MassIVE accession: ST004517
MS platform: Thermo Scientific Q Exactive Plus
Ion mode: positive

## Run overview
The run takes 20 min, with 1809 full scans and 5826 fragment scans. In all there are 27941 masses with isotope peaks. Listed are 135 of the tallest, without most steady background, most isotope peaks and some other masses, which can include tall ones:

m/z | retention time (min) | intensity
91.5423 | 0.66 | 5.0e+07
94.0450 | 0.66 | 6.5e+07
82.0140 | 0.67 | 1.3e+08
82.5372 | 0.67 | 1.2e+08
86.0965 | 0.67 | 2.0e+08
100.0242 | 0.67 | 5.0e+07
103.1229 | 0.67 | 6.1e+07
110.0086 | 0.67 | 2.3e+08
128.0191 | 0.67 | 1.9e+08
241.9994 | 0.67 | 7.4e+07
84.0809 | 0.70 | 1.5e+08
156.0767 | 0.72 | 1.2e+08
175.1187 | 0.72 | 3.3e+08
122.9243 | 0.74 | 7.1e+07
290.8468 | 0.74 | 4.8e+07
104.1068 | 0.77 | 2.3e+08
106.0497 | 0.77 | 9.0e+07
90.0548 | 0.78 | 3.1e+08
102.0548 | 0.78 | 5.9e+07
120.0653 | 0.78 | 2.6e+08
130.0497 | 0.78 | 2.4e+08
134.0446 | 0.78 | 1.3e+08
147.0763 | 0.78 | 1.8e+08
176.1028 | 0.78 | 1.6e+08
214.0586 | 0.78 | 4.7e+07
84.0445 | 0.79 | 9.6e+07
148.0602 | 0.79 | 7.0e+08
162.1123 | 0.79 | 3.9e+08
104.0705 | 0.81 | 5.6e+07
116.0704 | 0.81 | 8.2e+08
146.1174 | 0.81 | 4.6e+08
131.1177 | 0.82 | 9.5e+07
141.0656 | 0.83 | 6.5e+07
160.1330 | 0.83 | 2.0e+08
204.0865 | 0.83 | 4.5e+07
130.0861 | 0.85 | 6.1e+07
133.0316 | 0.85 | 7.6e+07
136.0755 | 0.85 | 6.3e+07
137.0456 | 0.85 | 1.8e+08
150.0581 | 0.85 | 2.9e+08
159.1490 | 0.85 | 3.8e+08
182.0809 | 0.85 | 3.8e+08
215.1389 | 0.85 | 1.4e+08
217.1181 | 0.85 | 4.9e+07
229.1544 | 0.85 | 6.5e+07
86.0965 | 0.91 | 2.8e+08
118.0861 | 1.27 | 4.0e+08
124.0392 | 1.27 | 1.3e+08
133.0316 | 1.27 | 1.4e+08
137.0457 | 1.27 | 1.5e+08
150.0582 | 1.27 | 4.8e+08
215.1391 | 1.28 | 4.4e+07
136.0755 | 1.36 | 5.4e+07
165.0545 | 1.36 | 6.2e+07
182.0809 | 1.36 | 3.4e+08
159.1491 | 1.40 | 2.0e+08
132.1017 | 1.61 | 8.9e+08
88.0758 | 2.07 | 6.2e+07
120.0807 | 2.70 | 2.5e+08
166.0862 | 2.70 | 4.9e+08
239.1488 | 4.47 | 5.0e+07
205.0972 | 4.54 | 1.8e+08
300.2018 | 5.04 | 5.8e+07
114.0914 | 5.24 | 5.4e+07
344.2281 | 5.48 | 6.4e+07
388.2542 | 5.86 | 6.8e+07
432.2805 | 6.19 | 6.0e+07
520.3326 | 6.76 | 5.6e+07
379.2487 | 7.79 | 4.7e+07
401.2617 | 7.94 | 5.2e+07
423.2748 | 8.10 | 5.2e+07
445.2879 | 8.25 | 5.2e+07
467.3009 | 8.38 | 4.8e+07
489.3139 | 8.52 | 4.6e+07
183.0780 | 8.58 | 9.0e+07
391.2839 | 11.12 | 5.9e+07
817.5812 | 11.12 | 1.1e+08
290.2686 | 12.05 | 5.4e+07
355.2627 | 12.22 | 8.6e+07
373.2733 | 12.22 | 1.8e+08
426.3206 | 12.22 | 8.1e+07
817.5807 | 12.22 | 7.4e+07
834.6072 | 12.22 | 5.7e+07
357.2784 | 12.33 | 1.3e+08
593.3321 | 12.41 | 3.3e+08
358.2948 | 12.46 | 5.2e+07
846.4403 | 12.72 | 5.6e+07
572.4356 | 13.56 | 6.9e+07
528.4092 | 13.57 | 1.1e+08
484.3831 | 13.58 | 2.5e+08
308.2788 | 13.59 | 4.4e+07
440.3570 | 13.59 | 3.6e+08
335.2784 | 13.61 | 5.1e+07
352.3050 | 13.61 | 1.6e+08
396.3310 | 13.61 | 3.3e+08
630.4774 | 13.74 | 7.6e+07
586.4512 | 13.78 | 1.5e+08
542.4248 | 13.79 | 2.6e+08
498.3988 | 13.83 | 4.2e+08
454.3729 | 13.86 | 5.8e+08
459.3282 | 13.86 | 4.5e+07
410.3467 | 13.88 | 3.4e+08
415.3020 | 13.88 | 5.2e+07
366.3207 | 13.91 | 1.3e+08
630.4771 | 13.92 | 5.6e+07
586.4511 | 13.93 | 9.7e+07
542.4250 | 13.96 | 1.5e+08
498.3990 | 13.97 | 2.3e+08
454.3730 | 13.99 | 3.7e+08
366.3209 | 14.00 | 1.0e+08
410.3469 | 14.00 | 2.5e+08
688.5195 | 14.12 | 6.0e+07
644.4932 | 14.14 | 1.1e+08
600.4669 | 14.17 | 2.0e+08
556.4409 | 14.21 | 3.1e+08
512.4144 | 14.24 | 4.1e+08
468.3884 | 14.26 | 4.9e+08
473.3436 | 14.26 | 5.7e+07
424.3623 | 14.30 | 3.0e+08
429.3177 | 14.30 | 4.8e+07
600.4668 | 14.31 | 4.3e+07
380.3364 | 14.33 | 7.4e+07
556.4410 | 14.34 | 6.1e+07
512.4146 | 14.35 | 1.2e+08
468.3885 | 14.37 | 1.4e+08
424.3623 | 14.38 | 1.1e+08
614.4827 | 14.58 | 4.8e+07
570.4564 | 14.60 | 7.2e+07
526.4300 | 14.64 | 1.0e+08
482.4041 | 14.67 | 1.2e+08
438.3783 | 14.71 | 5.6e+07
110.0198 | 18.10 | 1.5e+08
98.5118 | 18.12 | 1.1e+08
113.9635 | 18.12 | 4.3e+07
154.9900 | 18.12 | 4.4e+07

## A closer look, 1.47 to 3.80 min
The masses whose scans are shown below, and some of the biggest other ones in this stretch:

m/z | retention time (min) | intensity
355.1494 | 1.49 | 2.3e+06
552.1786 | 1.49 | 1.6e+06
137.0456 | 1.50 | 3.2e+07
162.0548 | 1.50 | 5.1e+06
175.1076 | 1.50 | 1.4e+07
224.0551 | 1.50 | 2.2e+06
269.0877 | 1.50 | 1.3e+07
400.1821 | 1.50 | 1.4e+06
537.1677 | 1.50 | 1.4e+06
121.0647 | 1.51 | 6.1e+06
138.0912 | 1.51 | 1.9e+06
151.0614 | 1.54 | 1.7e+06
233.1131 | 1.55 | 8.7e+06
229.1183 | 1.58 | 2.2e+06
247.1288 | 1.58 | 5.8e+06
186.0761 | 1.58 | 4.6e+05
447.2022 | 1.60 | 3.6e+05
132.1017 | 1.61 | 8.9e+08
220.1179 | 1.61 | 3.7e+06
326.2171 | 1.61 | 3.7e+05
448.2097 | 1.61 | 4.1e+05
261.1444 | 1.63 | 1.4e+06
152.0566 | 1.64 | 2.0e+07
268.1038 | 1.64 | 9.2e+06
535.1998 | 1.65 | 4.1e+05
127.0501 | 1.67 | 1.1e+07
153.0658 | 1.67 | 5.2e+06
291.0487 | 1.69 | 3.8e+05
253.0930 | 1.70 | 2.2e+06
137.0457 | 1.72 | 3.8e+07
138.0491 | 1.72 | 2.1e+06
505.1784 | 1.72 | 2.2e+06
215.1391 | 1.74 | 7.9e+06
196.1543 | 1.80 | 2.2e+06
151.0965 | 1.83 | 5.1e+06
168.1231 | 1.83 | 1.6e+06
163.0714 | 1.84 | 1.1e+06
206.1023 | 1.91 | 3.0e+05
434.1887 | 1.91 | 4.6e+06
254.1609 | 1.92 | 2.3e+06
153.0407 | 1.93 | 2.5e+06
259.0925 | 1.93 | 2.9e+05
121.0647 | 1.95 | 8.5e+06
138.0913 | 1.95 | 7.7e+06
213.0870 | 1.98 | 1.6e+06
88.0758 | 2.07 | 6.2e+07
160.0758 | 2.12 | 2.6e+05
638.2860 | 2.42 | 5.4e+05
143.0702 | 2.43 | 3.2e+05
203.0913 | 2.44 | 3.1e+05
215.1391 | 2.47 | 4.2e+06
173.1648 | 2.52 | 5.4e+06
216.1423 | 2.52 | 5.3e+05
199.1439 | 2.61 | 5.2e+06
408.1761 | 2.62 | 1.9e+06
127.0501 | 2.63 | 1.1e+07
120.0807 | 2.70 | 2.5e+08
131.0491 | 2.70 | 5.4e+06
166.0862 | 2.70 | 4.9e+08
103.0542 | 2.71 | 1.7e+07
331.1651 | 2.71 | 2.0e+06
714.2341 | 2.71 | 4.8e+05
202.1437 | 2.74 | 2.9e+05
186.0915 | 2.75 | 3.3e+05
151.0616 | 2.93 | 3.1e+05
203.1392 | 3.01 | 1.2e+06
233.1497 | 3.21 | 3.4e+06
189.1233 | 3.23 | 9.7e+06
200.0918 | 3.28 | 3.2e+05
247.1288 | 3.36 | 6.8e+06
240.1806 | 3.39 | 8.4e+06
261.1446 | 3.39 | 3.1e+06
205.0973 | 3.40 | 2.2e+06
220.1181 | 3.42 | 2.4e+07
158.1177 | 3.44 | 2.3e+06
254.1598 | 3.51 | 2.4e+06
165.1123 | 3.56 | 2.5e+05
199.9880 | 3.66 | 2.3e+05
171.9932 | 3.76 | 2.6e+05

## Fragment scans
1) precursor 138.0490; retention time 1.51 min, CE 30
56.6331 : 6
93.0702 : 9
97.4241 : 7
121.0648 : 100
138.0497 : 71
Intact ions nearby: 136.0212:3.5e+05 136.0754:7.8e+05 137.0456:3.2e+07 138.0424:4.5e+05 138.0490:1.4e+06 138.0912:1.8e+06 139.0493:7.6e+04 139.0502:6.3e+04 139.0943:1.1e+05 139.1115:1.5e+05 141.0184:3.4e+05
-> Tentative composition C5H5N4O+. The selected precursor is its M+1 isotope peak. The spectrum may be mixed.

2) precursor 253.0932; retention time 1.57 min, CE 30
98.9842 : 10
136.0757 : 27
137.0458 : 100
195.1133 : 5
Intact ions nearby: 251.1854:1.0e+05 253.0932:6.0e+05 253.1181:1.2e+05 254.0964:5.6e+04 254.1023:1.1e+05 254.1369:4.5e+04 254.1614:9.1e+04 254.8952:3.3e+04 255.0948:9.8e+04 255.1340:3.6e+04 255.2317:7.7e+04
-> [M+H]+ of C10H12N4O4; a weak lead is Deoxyinosine, O=c1[nH]cnc2c1ncn2C1CC(O)C(CO)O1 or something close to it. (p = 0.50).
Annotated peaks: m/z 136.0757 C8H10NO+ | m/z 137.0458 C5H5N4O+
Chance of each structure for C10H12N4O4 [M+H]+: Deoxyinosine, O=c1[nH]cnc2c1ncn2C1CC(O)C(CO)O1 (17%) | O=c1[nH]cnc2c1ncn2C1COC(CO)C1O (3%) | none of these (80%)

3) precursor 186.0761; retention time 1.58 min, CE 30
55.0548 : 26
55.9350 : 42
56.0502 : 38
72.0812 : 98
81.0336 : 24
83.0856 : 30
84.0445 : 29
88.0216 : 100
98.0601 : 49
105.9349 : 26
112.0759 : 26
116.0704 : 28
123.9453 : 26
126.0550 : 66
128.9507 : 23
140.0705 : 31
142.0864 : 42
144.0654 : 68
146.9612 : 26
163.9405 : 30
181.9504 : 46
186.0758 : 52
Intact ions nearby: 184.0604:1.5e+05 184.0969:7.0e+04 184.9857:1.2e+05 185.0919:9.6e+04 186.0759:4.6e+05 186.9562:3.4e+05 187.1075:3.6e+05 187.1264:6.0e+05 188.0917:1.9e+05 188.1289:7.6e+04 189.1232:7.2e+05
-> Composition C8H12NO4+; not identified further. (p = 0.99).
Annotated peaks: m/z 55.0548 C4H7+ | m/z 56.0502 C3H6N+ | m/z 72.0812 C4H10N+ | m/z 81.0336 C5H5O+ | m/z 83.0856 C6H11+ | m/z 84.0445 C4H6NO+ | m/z 98.0601 C5H8NO+ | m/z 112.0759 C6H10NO+ | m/z 116.0704 C5H10NO2+ | m/z 126.0550 C6H8NO2+ | m/z 140.0705 C7H10NO2+ | m/z 142.0864 C7H12NO2+ | m/z 144.0654 C6H10NO3+ | m/z 186.0758 C8H12NO4+ (precursor)

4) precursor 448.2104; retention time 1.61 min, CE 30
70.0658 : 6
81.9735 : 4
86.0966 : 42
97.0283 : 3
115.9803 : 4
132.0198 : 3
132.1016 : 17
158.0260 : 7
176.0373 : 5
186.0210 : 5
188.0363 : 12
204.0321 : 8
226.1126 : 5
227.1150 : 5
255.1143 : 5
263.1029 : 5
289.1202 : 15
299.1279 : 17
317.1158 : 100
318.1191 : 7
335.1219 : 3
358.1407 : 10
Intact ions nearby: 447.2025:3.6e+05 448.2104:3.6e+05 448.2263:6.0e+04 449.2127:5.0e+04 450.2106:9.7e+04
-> Low-mass fragments fit 132.1016 C6H14NO2+, 86.0966 C5H12N+, 70.0658 C4H8N+. No confident formula. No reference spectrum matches.

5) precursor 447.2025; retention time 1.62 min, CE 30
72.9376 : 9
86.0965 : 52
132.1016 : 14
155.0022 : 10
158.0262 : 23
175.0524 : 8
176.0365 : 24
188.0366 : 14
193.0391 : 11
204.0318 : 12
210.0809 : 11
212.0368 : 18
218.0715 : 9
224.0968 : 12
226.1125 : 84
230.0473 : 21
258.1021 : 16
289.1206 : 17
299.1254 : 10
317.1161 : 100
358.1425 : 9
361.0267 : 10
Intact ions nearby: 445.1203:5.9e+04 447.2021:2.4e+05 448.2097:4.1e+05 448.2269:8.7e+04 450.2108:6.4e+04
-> Low-mass fragments fit 132.1016 C6H14NO2+, 86.0965 C5H12N+. No confident formula. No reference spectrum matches.

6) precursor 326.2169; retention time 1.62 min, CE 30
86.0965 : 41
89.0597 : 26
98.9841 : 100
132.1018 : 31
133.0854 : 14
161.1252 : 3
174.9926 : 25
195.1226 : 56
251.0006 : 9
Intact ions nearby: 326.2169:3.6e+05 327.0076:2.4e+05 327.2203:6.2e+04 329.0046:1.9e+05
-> Low-mass fragments fit 132.1018 C6H14NO2+, 89.0597 C4H9O2+, 86.0965 C5H12N+. No confident formula. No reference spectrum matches.

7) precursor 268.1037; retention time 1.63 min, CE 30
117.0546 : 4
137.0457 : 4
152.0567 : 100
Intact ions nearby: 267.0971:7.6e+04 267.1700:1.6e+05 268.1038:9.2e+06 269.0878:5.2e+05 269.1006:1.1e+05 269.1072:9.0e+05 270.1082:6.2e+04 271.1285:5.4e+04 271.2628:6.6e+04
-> [M+H]+ of C10H13N5O4; best candidate, uncertain: 2'-Deoxyguanosine, N=c1nc(O)c2ncn(C3CC(O)C(CO)O3)c2[nH]1. (p = 0.57).
Annotated peaks: m/z 137.0457 C5H5N4O+ | m/z 152.0567 C5H6N5O+
Chance of each structure for C10H13N5O4 [M+H]+: 2'-Deoxyguanosine, N=c1nc(O)c2ncn(C3CC(O)C(CO)O3)c2[nH]1 (57%) | none of these (43%)

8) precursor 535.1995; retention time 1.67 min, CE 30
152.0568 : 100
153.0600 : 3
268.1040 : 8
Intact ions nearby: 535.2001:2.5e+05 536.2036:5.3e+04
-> Comes out with scan 7, and the two masses fit one molecule, C10H13N5O4, as [M+H]+ there and [2M+H]+ here. So this ion is probably C20H27N10O8+.
Annotated peaks: m/z 152.0568 C5H6N5O+ | m/z 268.1040 C10H14N5O4+

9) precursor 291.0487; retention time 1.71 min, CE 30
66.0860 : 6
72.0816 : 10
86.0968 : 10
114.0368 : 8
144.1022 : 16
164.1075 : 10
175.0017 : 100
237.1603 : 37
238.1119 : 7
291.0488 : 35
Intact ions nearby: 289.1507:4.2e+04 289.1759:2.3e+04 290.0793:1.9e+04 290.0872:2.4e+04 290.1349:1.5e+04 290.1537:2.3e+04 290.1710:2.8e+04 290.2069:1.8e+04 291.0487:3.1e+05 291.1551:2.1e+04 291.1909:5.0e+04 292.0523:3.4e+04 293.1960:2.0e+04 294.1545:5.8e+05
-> Appears at about the same time as scan 2, and the two masses fit one molecule, C10H12N4O4, as [M+H]+ there and [M+K]+ here. The ion is then C10H12KN4O4+.
Annotated peaks: m/z 72.0816 C4H10N+ | m/z 291.0488 C10H12KN4O4+ (precursor)

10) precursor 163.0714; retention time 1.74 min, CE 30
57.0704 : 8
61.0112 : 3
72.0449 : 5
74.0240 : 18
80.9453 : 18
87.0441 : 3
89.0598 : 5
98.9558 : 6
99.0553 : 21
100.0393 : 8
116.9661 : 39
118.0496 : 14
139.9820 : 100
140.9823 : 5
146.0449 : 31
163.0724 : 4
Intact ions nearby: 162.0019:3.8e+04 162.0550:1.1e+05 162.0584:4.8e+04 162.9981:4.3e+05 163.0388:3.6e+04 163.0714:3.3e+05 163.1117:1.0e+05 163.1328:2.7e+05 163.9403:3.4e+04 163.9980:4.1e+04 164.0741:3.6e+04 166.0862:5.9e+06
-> Precursor loses NH3 to 146.0449. Low-mass fragments fit 146.0449 C5H8NO4+, 118.0496 C4H8NO3+, 100.0393 C4H6NO2+, 99.0553 C4H7N2O+, 89.0598 C4H9O2+, 74.0240 C2H4NO2+, 72.0449 C3H6NO+. No confident formula. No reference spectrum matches. The spectrum may be mixed.

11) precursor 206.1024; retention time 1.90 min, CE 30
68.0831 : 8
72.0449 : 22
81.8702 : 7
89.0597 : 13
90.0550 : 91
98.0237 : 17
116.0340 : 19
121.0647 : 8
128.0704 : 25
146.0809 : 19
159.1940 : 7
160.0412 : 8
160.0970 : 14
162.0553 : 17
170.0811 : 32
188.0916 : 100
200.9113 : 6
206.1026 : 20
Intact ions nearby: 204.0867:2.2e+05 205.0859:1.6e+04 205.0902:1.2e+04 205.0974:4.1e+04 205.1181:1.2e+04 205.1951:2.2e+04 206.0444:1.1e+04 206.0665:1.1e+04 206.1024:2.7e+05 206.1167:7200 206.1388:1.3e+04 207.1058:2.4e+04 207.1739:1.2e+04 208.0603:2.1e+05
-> C8H16NO5+; most likely C8H15NO5 as [M+H]+. No structure assigned. (p = 0.97). Likely class: Carboxylic acids and derivatives.
Annotated peaks: m/z 72.0449 C3H6NO+ | m/z 89.0597 C4H9O2+ | m/z 90.0550 C3H8NO2+ | m/z 98.0237 C4H4NO2+ | m/z 116.0340 C4H6NO3+ | m/z 128.0704 C6H10NO2+ | m/z 146.0809 C6H12NO3+ | m/z 160.0970 C7H14NO3+ | m/z 170.0811 C8H12NO3+ | m/z 188.0916 C8H14NO4+ | m/z 206.1026 C8H16NO5+ (precursor)
Chance of each structure for C8H15NO5 [M+H]+: 3-[(2,3-dihydroxy-3-methylbutanoyl)amino]propanoic acid, CC(C)(O)C(O)C(=O)NCCC(=O)O (6%) | 3-[(2,4-dihydroxy-3-methylbutanoyl)amino]propanoic acid, CC(CO)C(O)C(=O)NCCC(=O)O (5%) | none of these (89%)

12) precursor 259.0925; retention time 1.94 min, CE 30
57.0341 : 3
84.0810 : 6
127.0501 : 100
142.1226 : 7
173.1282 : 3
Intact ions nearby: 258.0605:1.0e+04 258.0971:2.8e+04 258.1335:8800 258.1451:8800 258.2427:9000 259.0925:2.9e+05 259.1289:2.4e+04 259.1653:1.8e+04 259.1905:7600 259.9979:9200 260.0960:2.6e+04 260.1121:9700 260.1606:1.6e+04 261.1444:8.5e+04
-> [M+H]+ of C10H14N2O6; a weak lead is 5-Methyluridine, Cc1cn(C2OC(CO)C(O)C2O)c(=O)[nH]c1=O or something close to it. (p = 0.68). Likely class: Pyrimidine nucleosides.
Annotated peaks: m/z 84.0810 C5H10N+ | m/z 127.0501 C5H7N2O2+
Chance of each structure for C10H14N2O6 [M+H]+: 5-Methyluridine, Cc1cn(C2OC(CO)C(O)C2O)c(=O)[nH]c1=O (45%) | none of these (55%)

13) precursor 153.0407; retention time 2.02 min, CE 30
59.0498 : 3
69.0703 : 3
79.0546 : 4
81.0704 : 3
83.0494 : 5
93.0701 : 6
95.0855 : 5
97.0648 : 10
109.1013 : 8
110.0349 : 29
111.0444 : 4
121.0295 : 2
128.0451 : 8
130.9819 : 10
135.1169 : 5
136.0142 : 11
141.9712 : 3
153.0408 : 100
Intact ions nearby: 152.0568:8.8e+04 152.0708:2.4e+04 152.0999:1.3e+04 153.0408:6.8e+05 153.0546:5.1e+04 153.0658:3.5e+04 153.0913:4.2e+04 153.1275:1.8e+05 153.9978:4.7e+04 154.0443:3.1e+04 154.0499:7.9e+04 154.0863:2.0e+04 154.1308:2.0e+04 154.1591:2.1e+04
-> Composition C5H5N4O2+; not identified further.

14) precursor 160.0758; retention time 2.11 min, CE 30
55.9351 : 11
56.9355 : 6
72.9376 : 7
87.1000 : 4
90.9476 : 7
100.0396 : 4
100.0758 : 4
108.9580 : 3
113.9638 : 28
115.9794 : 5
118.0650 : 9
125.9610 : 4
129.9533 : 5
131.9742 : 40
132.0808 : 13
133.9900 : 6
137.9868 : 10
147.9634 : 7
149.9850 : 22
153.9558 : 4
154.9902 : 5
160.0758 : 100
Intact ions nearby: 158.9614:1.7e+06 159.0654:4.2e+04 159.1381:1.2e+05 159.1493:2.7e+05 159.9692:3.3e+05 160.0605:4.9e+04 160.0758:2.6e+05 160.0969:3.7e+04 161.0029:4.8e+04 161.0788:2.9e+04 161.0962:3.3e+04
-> Composition C10H10NO+; not identified further. This scan alone may not settle the call. The spectrum may be mixed.

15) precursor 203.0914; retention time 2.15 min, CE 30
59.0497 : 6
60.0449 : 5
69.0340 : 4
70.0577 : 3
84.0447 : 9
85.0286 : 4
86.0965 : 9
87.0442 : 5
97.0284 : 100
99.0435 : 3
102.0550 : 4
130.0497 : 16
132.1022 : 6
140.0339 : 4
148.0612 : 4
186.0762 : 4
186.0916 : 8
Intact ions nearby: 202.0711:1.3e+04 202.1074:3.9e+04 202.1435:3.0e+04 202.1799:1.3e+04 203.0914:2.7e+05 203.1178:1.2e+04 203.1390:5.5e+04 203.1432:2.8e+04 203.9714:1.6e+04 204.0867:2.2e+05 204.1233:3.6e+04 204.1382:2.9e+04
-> Composition C9H15O5+; not identified further. This scan alone may not settle the call. (p = 0.94).
Annotated peaks: m/z 59.0497 C3H7O+ | m/z 69.0340 C4H5O+ | m/z 85.0286 C4H5O2+ | m/z 87.0442 C4H7O2+ | m/z 97.0284 C5H5O2+

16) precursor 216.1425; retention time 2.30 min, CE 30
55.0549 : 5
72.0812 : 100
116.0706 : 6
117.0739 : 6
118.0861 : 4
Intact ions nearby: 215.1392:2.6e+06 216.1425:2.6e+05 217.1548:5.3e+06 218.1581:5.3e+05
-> [M+H]+ of C10H18N2O3; probably Valylproline, CC(C)C(N)C(=O)N1CCCC1C(=O)O or a near isomer. (p = 0.71) Likely class: Carboxylic acids and derivatives. The selected precursor is its M+1 isotope peak.

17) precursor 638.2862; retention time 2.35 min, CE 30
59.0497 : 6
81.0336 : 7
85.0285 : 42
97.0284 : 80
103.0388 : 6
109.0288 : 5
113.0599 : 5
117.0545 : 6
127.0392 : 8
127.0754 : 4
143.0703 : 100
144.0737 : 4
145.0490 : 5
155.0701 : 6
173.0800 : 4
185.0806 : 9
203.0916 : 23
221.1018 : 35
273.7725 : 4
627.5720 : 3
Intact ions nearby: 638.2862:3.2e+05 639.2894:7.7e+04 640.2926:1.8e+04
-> C24H48NO18+; most likely C24H44O18 as [M+NH4]+. No structure assigned. (p = 0.88). Likely class: Organooxygen compounds.
Annotated peaks: m/z 59.0497 C3H7O+ | m/z 81.0336 C5H5O+ | m/z 85.0285 C4H5O2+ | m/z 97.0284 C5H5O2+ | m/z 103.0388 C4H7O3+ | m/z 109.0288 C6H5O2+ | m/z 113.0599 C6H9O2+ | m/z 117.0545 C5H9O3+ | m/z 127.0392 C6H7O3+ | m/z 127.0754 C7H11O2+ | m/z 143.0703 C7H11O3+ | m/z 145.0490 C6H9O4+ | m/z 155.0701 C8H11O3+ | m/z 185.0806 C9H13O4+ | m/z 203.0916 C9H15O5+ | m/z 221.1018 C9H17O6+

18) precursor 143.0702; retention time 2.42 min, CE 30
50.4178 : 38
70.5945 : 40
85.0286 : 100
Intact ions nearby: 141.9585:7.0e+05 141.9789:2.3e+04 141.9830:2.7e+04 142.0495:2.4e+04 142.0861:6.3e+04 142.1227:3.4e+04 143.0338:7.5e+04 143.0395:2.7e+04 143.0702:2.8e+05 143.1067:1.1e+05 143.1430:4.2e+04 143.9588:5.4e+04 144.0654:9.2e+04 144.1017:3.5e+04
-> Comes out with scan 17, whose fragments include this mass, so it may be a piece broken off in the ion source. Going by this scan only: Composition C7H11O3+; not identified further. This scan alone may not settle the call. (p = 0.97).
Annotated peaks: m/z 85.0286 C4H5O2+

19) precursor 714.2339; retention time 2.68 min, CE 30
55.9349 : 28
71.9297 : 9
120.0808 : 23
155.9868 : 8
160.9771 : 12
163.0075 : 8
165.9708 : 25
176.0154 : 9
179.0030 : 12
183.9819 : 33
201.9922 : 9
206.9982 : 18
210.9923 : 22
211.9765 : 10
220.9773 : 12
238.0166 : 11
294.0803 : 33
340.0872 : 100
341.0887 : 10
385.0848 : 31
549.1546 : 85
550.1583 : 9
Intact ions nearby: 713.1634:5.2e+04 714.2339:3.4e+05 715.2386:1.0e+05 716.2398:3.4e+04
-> Low-mass fragments fit 120.0808 C8H10N+. No confident formula. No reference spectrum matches.

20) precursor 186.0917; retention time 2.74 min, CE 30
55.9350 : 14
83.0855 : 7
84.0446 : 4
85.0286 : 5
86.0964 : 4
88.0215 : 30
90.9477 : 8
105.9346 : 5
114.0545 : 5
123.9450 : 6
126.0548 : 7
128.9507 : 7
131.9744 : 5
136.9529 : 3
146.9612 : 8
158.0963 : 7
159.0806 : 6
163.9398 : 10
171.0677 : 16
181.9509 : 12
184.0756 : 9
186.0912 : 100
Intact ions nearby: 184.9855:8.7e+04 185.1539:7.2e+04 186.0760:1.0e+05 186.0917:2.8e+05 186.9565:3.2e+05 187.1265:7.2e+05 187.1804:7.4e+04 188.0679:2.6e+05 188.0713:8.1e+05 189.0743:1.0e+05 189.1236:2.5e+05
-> Precursor loses HCN to 159.0806, CO to 158.0963. Low-mass fragments fit 158.0963 C11H12N+. No confident formula. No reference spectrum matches.

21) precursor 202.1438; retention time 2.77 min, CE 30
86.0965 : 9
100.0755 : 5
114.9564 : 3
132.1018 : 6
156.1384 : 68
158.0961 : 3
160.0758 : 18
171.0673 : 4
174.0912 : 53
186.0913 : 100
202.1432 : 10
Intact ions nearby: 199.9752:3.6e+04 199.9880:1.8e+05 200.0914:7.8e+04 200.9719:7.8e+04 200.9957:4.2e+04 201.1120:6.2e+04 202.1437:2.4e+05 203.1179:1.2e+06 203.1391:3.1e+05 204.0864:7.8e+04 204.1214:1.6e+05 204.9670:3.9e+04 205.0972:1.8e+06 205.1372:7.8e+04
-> C10H20NO3+; most likely C10H19NO3 as [M+H]+. No structure assigned. Much of the strong signal is not assigned to this ion.

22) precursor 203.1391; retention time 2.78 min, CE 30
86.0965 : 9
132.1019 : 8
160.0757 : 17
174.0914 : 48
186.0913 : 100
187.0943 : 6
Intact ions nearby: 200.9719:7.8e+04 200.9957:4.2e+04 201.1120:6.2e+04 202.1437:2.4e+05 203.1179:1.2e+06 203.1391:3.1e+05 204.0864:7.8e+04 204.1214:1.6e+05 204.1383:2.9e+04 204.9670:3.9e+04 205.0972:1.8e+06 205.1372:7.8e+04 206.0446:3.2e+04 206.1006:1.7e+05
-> C9H19N2O3+; most likely C9H18N2O3 as [M+H]+. No structure assigned. Much of the strong signal is not assigned to this ion. The spectrum may be mixed.

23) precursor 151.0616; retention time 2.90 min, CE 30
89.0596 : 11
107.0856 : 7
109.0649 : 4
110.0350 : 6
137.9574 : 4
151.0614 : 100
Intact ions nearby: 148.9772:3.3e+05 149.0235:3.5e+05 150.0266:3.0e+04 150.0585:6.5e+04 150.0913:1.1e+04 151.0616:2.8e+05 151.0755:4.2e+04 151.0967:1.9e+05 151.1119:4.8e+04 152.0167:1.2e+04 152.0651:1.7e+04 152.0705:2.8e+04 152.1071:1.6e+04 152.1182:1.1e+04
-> Tentative composition C6H7N4O+. The spectrum may be mixed.

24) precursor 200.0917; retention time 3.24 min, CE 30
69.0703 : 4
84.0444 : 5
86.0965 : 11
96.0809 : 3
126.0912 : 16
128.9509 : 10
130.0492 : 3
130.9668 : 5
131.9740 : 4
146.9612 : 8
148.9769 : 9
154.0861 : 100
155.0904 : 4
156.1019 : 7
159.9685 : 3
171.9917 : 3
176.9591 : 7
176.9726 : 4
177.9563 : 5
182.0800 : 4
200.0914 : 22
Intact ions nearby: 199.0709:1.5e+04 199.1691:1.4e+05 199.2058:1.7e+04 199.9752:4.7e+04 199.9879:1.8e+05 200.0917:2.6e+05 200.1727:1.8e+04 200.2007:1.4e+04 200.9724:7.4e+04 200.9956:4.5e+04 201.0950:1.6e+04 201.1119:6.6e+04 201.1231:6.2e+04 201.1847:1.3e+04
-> Tentative composition C9H14NO4+. (p = 0.89) The spectrum may be mixed.
Annotated peaks: m/z 84.0444 C4H6NO+ | m/z 86.0965 C5H12N+ | m/z 126.0912 C7H12NO+ | m/z 154.0861 C8H12NO2+ | m/z 156.1019 C8H14NO2+ | m/z 200.0914 C9H14NO4+ (precursor)

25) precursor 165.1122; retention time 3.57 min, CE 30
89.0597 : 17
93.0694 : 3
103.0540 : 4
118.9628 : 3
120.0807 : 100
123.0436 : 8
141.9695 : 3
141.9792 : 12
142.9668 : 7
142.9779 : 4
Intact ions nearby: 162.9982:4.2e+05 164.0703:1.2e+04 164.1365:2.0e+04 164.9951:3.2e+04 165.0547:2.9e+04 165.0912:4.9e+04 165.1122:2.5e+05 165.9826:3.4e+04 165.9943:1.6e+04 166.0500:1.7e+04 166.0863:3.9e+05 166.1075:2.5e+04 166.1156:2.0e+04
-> Low-mass fragments fit 120.0807 C8H10N+, 89.0597 C4H9O2+. No confident formula. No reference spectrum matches.

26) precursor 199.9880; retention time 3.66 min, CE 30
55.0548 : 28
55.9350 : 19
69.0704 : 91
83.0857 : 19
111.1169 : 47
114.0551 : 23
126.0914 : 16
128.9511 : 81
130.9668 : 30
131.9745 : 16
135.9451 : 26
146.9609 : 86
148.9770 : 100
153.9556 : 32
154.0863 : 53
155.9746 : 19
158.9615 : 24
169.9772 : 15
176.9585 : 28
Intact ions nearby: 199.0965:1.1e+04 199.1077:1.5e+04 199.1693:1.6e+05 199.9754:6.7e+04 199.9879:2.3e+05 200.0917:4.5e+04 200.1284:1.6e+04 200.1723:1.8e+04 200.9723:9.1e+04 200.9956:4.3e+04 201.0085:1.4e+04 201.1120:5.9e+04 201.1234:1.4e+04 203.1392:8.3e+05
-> Reads as inorganic or metal-containing ion. (p = 0.80)

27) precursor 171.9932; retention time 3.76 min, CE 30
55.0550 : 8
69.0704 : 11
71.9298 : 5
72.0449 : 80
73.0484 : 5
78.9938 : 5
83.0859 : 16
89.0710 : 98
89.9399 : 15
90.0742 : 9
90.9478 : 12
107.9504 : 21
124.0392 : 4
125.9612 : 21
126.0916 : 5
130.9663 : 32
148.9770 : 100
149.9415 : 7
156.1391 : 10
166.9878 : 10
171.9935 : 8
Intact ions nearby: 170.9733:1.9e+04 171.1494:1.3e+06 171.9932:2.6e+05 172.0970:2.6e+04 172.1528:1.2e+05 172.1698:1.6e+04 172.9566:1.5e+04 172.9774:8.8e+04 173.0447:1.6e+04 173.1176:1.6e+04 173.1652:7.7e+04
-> Reads as inorganic or metal-containing ion. This scan alone may not settle the call. (p = 0.78)

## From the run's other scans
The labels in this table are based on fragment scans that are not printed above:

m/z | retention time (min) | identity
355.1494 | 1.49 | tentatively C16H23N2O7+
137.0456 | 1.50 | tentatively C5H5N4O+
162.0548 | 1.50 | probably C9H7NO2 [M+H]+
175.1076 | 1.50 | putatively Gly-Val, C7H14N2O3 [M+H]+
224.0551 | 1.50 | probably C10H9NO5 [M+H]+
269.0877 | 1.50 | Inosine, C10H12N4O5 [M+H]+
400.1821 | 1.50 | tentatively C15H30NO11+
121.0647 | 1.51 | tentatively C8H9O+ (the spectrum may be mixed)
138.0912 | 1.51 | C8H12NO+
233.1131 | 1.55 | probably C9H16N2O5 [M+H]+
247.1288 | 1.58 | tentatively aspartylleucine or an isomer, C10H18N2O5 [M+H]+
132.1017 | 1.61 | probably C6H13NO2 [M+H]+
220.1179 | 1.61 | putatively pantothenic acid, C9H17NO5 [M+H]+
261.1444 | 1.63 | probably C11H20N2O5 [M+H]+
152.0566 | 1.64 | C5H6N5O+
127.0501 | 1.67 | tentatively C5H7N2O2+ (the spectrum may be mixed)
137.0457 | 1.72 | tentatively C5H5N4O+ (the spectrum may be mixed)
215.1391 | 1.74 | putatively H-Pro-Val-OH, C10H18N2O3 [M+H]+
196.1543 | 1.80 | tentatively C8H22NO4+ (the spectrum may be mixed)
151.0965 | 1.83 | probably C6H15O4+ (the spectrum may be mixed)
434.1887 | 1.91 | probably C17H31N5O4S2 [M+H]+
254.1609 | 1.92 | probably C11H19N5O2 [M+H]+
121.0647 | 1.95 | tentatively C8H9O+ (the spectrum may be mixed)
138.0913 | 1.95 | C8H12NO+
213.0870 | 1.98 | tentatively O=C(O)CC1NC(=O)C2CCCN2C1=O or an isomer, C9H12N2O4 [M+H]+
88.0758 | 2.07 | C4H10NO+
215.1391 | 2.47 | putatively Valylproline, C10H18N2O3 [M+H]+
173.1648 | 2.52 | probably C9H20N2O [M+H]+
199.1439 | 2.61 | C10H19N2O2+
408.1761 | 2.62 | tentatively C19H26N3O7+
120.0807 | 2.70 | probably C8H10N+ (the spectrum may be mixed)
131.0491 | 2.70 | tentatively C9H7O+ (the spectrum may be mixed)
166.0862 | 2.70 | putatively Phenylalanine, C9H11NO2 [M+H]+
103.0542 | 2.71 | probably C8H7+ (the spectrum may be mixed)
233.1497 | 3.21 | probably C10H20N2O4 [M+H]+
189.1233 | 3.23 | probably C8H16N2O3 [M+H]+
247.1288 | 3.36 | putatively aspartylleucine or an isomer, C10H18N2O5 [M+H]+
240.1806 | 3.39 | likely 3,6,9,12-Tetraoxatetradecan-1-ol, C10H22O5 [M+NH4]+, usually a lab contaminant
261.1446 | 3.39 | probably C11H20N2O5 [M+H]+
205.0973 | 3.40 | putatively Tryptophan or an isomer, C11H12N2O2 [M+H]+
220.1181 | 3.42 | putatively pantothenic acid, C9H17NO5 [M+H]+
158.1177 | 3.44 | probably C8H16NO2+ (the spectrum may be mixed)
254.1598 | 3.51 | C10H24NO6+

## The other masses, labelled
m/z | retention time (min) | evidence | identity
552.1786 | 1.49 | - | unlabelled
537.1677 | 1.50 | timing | probably [2M+H]+ of the molecule that gives 269.0877 (Inosine)
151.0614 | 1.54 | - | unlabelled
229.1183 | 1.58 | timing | probably [M+H-H2O]+ of the molecule that gives 247.1288 (tentatively aspartylleucine or an isomer)
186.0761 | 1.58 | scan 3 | C8H12NO4+
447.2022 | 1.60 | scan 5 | unlabelled
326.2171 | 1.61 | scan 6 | unlabelled
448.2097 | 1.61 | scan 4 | unlabelled
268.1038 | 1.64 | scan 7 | tentatively 2'-Deoxyguanosine, C10H13N5O4 [M+H]+
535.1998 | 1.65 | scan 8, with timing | probably [2M+H]+ of the molecule that gives 268.1038 (tentatively 2'-Deoxyguanosine)
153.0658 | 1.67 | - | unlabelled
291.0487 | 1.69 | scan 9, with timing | probably [M+K]+ of the molecule that gives 253.0930 (tentatively Deoxyinosine or an isomer)
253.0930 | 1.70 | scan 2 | tentatively Deoxyinosine or an isomer, C10H12N4O4 [M+H]+
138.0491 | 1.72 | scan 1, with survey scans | probably an isotope peak of 137.0457
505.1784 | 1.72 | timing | probably [2M+H]+ of the molecule that gives 253.0930 (tentatively Deoxyinosine or an isomer)
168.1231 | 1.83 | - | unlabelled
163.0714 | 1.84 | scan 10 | unlabelled
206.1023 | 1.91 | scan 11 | probably C8H15NO5 [M+H]+
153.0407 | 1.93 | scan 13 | probably C5H5N4O2+
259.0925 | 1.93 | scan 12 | tentatively 5-Methyluridine or an isomer, C10H14N2O6 [M+H]+
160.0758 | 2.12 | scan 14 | probably C10H10NO+ (the spectrum may be mixed)
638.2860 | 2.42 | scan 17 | probably C24H44O18 [M+NH4]+
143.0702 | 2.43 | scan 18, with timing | C7H11O3+, probably an in-source fragment of the molecule that gives 638.2860 (C24H44O18)
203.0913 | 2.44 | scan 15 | probably C9H15O5+
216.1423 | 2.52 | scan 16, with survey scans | probably an isotope peak of 215.1391
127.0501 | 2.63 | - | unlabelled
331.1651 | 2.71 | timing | probably [2M+H]+ of the molecule that gives 166.0862 (putatively Phenylalanine)
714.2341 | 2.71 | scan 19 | unlabelled
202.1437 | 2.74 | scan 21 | probably C10H19NO3 [M+H]+ (the spectrum may be mixed)
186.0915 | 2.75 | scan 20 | unlabelled
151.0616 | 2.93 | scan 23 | tentatively C6H7N4O+ (the spectrum may be mixed)
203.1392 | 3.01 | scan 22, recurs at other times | probably C9H18N2O3 [M+H]+ (the spectrum may be mixed) (perhaps background, or a peak's tail)
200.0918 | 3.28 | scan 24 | tentatively C9H14NO4+ (the spectrum may be mixed)
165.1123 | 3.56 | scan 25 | unlabelled
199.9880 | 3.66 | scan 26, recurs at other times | probably an inorganic or metal-containing ion (perhaps background, or a peak's tail)
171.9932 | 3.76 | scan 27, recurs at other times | probably an inorganic or metal-containing ion (perhaps background, or a peak's tail)

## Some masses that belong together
- At 1.50 min, 2 masses probably come from one molecule, Inosine (C10H12N4O5): 269.0877 [M+H]+ and 537.1677 [2M+H]+.
- At 1.58 min, 2 masses probably come from one molecule, tentatively aspartylleucine or an isomer (C10H18N2O5): 247.1288 [M+H]+ and 229.1183 [M+H-H2O]+.
- At 1.64 min, 2 masses probably come from one molecule, tentatively 2'-Deoxyguanosine (C10H13N5O4): 268.1038 [M+H]+ and 535.1998 [2M+H]+.
- At 1.70 min, 3 masses probably come from one molecule, tentatively Deoxyinosine or an isomer (C10H12N4O4): 253.0930 [M+H]+, 291.0487 [M+K]+ and 505.1784 [2M+H]+.
- At 2.42 min, 2 masses probably come from one molecule, C24H44O18: 638.2860 [M+NH4]+ and 143.0702 fragment.
- At 2.70 min, 2 masses probably come from one molecule, putatively Phenylalanine (C9H11NO2): 166.0862 [M+H]+ and 331.1651 [2M+H]+.